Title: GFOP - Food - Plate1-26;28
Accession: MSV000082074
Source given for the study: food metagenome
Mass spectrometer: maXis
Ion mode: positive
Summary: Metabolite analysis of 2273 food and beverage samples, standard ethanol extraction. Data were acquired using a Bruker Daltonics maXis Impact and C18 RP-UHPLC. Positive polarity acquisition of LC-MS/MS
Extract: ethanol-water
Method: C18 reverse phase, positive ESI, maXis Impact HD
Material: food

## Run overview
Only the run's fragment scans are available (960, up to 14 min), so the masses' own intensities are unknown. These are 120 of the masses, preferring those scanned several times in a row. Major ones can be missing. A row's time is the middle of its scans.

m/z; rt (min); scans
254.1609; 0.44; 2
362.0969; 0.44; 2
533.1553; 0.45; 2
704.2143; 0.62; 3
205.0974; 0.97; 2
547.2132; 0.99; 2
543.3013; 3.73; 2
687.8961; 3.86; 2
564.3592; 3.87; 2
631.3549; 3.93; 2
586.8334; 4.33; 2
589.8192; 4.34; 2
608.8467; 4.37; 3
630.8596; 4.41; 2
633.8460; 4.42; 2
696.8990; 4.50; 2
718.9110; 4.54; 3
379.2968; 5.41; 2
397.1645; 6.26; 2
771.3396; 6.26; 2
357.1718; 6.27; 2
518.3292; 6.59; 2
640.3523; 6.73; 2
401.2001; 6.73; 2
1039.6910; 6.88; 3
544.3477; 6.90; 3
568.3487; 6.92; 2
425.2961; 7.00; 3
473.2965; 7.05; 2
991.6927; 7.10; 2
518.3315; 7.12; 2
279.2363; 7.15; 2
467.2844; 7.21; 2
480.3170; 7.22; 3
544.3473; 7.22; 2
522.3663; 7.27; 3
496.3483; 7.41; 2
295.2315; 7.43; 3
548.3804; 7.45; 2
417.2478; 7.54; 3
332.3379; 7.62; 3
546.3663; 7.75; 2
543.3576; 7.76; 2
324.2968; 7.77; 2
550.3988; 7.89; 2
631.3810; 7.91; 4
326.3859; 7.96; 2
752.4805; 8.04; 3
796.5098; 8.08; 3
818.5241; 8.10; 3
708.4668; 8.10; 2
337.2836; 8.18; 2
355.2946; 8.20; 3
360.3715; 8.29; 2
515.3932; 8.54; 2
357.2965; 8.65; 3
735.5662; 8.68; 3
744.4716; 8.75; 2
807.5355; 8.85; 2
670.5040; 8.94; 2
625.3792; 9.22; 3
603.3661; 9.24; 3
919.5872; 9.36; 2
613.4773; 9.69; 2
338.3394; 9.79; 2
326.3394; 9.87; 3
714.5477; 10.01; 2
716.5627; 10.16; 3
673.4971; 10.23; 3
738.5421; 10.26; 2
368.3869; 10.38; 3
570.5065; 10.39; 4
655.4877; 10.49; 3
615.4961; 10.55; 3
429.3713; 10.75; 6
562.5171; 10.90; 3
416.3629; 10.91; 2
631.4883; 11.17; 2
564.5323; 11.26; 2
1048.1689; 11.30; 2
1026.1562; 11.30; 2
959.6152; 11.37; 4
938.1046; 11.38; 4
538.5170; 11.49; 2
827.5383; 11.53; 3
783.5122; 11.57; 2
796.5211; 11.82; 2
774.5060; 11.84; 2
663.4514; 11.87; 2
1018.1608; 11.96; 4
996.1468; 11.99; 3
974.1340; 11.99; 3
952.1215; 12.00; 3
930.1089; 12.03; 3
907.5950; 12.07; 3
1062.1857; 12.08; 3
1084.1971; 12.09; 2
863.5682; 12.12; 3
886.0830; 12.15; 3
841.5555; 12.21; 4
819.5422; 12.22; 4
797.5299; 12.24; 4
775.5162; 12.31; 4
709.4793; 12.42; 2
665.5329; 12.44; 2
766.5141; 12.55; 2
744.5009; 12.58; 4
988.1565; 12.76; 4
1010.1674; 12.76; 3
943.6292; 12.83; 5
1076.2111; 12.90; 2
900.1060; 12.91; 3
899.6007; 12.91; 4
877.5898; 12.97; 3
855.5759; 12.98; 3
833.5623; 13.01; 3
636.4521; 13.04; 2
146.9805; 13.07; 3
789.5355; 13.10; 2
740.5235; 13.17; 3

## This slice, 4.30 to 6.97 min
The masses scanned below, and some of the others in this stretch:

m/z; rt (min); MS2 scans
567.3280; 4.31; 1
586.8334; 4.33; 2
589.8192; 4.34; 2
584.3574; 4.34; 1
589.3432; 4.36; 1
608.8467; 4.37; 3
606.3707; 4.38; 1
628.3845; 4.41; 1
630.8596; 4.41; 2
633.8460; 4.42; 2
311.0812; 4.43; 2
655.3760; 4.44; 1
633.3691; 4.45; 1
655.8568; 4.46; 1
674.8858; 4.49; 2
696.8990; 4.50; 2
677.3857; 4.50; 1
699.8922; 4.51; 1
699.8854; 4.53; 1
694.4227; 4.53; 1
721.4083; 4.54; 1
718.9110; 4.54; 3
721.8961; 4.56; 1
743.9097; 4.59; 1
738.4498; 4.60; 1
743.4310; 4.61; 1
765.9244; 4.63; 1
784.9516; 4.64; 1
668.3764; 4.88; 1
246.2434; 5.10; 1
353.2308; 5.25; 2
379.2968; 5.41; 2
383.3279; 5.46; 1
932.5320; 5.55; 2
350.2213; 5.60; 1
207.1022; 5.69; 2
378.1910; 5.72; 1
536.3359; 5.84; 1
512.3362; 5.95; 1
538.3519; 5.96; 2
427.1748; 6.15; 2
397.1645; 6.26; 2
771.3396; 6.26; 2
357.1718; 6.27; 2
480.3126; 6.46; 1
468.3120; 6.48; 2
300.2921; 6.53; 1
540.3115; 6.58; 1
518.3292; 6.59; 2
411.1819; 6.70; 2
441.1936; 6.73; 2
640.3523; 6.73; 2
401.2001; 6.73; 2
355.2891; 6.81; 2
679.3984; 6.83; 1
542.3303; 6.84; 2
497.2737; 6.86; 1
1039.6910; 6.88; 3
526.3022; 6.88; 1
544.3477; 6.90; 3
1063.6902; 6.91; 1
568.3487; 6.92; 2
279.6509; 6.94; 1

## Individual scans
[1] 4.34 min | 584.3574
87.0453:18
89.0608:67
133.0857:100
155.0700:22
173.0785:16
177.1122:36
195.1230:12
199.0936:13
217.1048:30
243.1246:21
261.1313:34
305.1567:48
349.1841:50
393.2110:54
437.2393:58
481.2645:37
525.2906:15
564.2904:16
Low-mass fragments fit 89.0608 C4H9O2+, 87.0453 C4H7O2+. Formula: undetermined. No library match.

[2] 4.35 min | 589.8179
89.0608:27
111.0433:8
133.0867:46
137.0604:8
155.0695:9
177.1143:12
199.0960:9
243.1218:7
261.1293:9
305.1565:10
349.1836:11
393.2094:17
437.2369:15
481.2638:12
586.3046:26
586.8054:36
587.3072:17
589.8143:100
Low-mass fragments fit 89.0608 C4H9O2+. Formula: undetermined. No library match.

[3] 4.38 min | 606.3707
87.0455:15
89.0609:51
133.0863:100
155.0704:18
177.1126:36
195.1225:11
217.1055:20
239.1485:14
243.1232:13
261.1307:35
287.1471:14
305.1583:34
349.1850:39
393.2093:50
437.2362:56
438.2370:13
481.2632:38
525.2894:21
Low-mass fragments fit 89.0609 C4H9O2+, 87.0455 C4H7O2+. Formula: undetermined. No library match.

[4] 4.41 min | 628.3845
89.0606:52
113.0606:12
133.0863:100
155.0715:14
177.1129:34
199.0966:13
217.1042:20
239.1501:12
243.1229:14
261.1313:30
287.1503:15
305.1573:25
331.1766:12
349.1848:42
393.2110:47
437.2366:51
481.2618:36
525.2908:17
Low-mass fragments fit 113.0606 C6H9O2+, 89.0606 C4H9O2+. Formula: undetermined. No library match.

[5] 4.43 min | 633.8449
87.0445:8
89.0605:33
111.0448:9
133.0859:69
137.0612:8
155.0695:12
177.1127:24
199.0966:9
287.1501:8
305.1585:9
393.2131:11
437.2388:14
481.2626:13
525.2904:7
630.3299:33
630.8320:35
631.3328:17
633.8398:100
Low-mass fragments fit 137.0612 C8H9O2+, 89.0605 C4H9O2+, 87.0445 C4H7O2+. Formula: undetermined. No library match.

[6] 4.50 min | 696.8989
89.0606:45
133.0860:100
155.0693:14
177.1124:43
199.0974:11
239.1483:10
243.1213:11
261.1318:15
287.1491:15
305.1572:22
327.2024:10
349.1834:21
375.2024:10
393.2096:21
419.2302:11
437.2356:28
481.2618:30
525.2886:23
Low-mass fragments fit 89.0606 C4H9O2+. Formula: undetermined. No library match.

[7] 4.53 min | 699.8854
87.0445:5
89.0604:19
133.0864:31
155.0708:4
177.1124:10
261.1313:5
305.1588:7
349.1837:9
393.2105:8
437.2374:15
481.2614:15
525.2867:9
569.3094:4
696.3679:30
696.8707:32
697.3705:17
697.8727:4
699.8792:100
Low-mass fragments fit 89.0604 C4H9O2+, 87.0445 C4H7O2+. Formula: undetermined. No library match.

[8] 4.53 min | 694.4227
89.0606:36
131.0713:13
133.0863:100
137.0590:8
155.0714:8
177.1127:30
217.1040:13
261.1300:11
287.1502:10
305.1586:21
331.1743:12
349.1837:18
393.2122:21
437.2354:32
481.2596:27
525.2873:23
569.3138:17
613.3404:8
Low-mass fragments fit 89.0606 C4H9O2+. Formula: undetermined. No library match.

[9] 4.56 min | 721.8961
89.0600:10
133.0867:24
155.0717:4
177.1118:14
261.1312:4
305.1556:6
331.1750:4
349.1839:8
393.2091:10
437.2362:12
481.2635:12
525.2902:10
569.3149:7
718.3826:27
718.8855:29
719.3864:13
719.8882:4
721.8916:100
Low-mass fragments fit 89.0600 C4H9O2+. Formula: undetermined. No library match.

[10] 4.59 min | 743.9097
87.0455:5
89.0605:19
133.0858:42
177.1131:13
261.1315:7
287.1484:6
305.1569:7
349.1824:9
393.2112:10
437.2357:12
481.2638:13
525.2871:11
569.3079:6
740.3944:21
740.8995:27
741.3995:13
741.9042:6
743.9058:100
Low-mass fragments fit 89.0605 C4H9O2+, 87.0455 C4H7O2+. Formula: undetermined. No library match.

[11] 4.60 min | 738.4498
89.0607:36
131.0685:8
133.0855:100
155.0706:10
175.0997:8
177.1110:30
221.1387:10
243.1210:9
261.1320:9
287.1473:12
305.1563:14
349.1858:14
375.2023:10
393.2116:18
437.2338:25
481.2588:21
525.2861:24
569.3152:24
Low-mass fragments fit 89.0607 C4H9O2+. Formula: undetermined. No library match.

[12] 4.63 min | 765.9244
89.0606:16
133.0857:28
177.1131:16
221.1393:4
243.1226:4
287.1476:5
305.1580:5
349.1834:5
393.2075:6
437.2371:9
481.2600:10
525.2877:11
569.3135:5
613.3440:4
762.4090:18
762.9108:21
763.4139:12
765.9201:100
Low-mass fragments fit 89.0606 C4H9O2+. Formula: undetermined. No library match.

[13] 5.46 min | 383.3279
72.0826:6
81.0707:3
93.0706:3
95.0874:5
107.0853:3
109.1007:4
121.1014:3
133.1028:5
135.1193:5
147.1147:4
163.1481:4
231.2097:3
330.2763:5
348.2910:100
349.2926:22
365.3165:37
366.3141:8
Ion C22H43N2O3+, likely [M+H]+ of C22H42N2O3; structure open.
Peak assignments:
  109.1007 = C8H13+
  348.2910 = C22H38NO2+ loss of H2O + NH3
  365.3165 = C22H41N2O2+ loss of H2O

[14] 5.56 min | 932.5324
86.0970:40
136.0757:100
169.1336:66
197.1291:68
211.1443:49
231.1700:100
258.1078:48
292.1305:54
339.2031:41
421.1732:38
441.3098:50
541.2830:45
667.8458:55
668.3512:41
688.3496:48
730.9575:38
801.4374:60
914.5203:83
Neutral losses: H2O to 914.5203. Low-mass fragments fit 86.0970 C5H12N+. Formula: undetermined. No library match.

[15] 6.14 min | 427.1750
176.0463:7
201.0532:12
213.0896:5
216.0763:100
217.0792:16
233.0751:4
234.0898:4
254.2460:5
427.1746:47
Ion C22H28NaO7+, likely [M+Na]+ of C22H28O7; structure open.
Structure candidates for C22H28O7 [M+Na]+, most likely first:
  C=CCc1cc(OC)c(OC(C)C(O)c2cc(OC)c(O)c(OC)c2)c(OC)c1, p=0.17
  C=CCc1cc(OC)c(OC(C)C(O)c2cc(O)c(OC)c(OC)c2)c(OC)c1, p=0.12
  none of these, p=0.71

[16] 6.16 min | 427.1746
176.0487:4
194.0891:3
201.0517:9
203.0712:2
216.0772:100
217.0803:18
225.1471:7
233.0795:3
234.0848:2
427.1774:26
Ion C22H28NaO7+, likely [M+Na]+ of C22H28O7; structure open.
Structure candidates for C22H28O7 [M+Na]+, most likely first:
  C=CCc1cc(OC)c(OC(C)C(O)c2cc(OC)c(O)c(OC)c2)c(OC)c1, p=0.17
  C=CCc1cc(OC)c(OC(C)C(O)c2cc(O)c(OC)c(OC)c2)c(OC)c1, p=0.12
  none of these, p=0.71
Peak assignments:
  201.0517 = C10H10NaO3+
  427.1774 = precursor

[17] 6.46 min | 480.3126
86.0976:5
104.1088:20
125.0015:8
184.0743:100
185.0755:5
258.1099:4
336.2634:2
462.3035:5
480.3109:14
A weak lead: LPC 15:1, C23H46NO7P, [M+H]+.
Peak assignments:
  86.0976 = C5H12N+
  480.3109 = precursor

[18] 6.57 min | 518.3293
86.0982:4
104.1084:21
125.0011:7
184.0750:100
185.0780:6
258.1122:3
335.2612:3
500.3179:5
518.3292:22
Ion C26H49NO7P+, likely [M+H]+ of C26H48NO7P; structure open.
Peak assignments:
  104.1084 = C5H14NO+
  125.0011 = C2H6O4P+
  500.3179 = C26H47NO6P+ loss of H2O
  518.3292 = precursor

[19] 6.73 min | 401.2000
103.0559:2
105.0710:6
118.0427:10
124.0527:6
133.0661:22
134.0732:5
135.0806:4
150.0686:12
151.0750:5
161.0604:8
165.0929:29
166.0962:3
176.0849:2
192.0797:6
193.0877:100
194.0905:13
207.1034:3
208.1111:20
[M+H-H2O]+ of C23H30O7, probably C=CCc1cc(OC)c(OC(C)C(O)c2cc(OC)c(OC)c(OC)c2)c(OC)c1. Class: Lignan glycosides.
Structure candidates for C23H30O7 [M+H-H2O]+, most likely first:
  C=CCc1cc(OC)c(OC(C)C(O)c2cc(OC)c(OC)c(OC)c2)c(OC)c1, p=0.71
  none of these, p=0.29
Peak assignments:
  105.0710 = C8H9+
  133.0661 = C9H9O+
  135.0806 = C9H11O+
  151.0750 = C9H11O2+
  161.0604 = C10H9O2+
  193.0877 = C11H13O3+ from *Oc1c(OC)cc(CC=C)cc1OC

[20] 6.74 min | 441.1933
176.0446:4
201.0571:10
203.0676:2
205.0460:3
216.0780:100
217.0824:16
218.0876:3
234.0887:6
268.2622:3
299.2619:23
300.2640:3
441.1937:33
Tentatively C=CCc1cc(OC)c(OC(C)C(O)c2cc(OC)c(OC)c(OC)c2)c(OC)c1 (C23H30O7, [M+Na]+).
Structure candidates for C23H30O7 [M+Na]+, most likely first:
  C=CCc1cc(OC)c(OC(C)C(O)c2cc(OC)c(OC)c(OC)c2)c(OC)c1, p=0.63
  none of these, p=0.37

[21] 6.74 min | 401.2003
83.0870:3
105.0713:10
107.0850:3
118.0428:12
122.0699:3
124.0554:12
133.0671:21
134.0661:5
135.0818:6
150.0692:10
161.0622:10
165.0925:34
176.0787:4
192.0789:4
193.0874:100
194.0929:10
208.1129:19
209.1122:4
Low-mass fragments fit 135.0818 C9H11O+, 105.0713 C8H9+. Formula: undetermined. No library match.

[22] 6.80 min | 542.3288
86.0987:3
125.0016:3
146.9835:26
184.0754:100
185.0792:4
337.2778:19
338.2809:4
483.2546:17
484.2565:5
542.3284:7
A weak lead: LPC 20:5, C28H48NO7P, [M+H]+. This scan alone may not settle the call.
Peak assignments:
  146.9835 = C4H4O4P+
  184.0754 = C12H10NO+
  483.2546 = C25H40O7P+ loss of C3H9N
  542.3284 = precursor

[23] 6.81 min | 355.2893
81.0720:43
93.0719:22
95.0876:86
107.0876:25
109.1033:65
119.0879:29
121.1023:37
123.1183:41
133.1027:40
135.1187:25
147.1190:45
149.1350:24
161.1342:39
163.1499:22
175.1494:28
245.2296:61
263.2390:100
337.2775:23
Neutral losses: H2O to 337.2775. Low-mass fragments fit 121.1023 C9H13+. Formula: undetermined. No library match.

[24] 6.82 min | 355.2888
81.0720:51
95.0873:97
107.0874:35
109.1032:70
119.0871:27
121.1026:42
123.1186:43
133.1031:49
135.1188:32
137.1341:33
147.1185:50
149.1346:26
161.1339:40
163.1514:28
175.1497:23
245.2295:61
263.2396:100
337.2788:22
Neutral losses: H2O to 337.2788. Low-mass fragments fit 121.1026 C9H13+. Formula: undetermined. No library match.

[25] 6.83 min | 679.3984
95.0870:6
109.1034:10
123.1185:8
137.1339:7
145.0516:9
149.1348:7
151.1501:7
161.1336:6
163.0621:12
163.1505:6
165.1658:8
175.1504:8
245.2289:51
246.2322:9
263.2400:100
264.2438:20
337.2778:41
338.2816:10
Low-mass fragments fit 161.1336 C12H17+, 137.1339 C10H17+. Formula: undetermined. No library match.

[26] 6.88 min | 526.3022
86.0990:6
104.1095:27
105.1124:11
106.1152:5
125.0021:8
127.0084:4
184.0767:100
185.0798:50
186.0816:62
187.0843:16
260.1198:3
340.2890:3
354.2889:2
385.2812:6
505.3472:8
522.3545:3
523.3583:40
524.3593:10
Tentative composition C24H47NO9P+. What was isolated is the M+2 isotope of that ion.

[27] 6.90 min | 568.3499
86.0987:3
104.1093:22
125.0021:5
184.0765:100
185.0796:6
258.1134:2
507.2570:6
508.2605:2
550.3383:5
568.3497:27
Tentative formulas, best first: C30H50NO9+ 0.77. Top candidate: [M+H]+ of C30H49NO9. If C30H50NO9+: fragment formulas: 550.3383 C30H48NO8+, 184.0765 C12H10NO+. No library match.

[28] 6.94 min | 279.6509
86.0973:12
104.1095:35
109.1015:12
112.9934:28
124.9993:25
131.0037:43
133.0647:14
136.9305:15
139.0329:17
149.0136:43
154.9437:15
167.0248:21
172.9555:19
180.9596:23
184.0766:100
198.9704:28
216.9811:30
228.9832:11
Formula: undetermined. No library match.

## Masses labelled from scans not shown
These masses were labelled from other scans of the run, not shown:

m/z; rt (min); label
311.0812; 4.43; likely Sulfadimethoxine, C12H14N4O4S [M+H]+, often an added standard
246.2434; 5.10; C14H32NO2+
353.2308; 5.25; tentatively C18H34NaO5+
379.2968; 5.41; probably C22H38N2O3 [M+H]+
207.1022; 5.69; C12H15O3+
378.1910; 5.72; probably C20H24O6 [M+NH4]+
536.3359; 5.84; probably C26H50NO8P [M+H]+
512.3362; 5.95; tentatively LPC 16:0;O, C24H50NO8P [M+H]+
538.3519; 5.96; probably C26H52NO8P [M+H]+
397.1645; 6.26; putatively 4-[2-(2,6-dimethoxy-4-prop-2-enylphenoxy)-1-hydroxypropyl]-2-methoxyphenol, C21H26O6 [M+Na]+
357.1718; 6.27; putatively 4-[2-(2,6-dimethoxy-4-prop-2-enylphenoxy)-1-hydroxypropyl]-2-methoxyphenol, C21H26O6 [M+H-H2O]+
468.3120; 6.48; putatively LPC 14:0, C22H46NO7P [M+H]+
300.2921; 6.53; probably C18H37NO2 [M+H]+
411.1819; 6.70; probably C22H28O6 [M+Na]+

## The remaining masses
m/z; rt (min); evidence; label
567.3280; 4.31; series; probably a PEG-type polymer or detergent, one of a series 44.026 Da apart in neutral mass
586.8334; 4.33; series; probably a PEG-type polymer or detergent, one of a series 44.026 Da apart in neutral mass
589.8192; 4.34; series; probably a PEG-type polymer or detergent, one of a series 44.026 Da apart in neutral mass
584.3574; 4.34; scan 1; unlabelled
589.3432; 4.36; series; probably a PEG-type polymer or detergent, one of a series 44.026 Da apart in neutral mass
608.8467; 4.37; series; probably a PEG-type polymer or detergent, one of a series 44.026 Da apart in neutral mass
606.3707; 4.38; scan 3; unlabelled
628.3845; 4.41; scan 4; unlabelled
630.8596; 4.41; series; probably a PEG-type polymer or detergent, one of a series 44.026 Da apart in neutral mass
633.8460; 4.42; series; probably a PEG-type polymer or detergent, one of a series 44.026 Da apart in neutral mass
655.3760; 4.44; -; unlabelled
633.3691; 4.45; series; probably a PEG-type polymer or detergent, one of a series 44.026 Da apart in neutral mass
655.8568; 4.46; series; probably a PEG-type polymer or detergent, one of a series 44.026 Da apart in neutral mass
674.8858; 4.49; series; probably a PEG-type polymer or detergent, one of a series 44.026 Da apart in neutral mass
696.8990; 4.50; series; probably a PEG-type polymer or detergent, one of a series 44.026 Da apart in neutral mass
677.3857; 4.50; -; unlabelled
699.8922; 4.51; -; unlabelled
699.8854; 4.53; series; probably a PEG-type polymer or detergent, one of a series 44.026 Da apart in neutral mass
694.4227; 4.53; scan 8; unlabelled
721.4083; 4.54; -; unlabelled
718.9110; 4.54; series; probably a PEG-type polymer or detergent, one of a series 44.026 Da apart in neutral mass
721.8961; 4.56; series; probably a PEG-type polymer or detergent, one of a series 44.026 Da apart in neutral mass
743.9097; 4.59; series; probably a PEG-type polymer or detergent, one of a series 44.026 Da apart in neutral mass
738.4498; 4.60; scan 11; unlabelled
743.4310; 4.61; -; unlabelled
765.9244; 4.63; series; probably a PEG-type polymer or detergent, one of a series 44.026 Da apart in neutral mass
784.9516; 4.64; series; probably a PEG-type polymer or detergent, one of a series 44.026 Da apart in neutral mass
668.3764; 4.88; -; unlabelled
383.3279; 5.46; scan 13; probably C22H42N2O3 [M+H]+
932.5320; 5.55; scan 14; unlabelled
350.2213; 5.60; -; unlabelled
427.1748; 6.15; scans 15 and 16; probably C22H28O7 [M+Na]+
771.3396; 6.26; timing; probably [2M+Na]+ of the molecule that gives 397.1645 (C21H26O6)
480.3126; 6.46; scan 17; tentatively LPC 15:1, C23H46NO7P [M+H]+
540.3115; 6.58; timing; probably [M+Na]+ of the molecule that gives 518.3292 (C26H48NO7P)
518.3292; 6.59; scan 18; probably C26H48NO7P [M+H]+
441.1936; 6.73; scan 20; tentatively C=CCc1cc(OC)c(OC(C)C(O)c2cc(OC)c(OC)c(OC)c2)c(OC)c1, C23H30O7 [M+Na]+
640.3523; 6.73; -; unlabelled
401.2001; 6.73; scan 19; likely C=CCc1cc(OC)c(OC(C)C(O)c2cc(OC)c(OC)c(OC)c2)c(OC)c1, C23H30O7 [M+H-H2O]+
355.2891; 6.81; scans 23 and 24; unlabelled
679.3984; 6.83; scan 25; unlabelled
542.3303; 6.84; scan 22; tentatively LPC 20:5, C28H48NO7P [M+H]+
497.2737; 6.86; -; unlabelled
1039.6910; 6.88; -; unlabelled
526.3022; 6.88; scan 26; perhaps an isotope peak of C24H47NO9P+
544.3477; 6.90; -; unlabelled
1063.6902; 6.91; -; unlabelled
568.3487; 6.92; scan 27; unlabelled
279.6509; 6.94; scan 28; unlabelled

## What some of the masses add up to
- At 6.26 min, 2 masses probably come from one molecule, putatively 4-[2-(2,6-dimethoxy-4-prop-2-enylphenoxy)-1-hydroxypropyl]-2-methoxyphenol (C21H26O6): 397.1645 [M+Na]+ and 771.3396 [2M+Na]+.
- At 6.59 min, 2 masses probably come from one molecule, C26H48NO7P: 518.3292 [M+H]+ and 540.3115 [M+Na]+.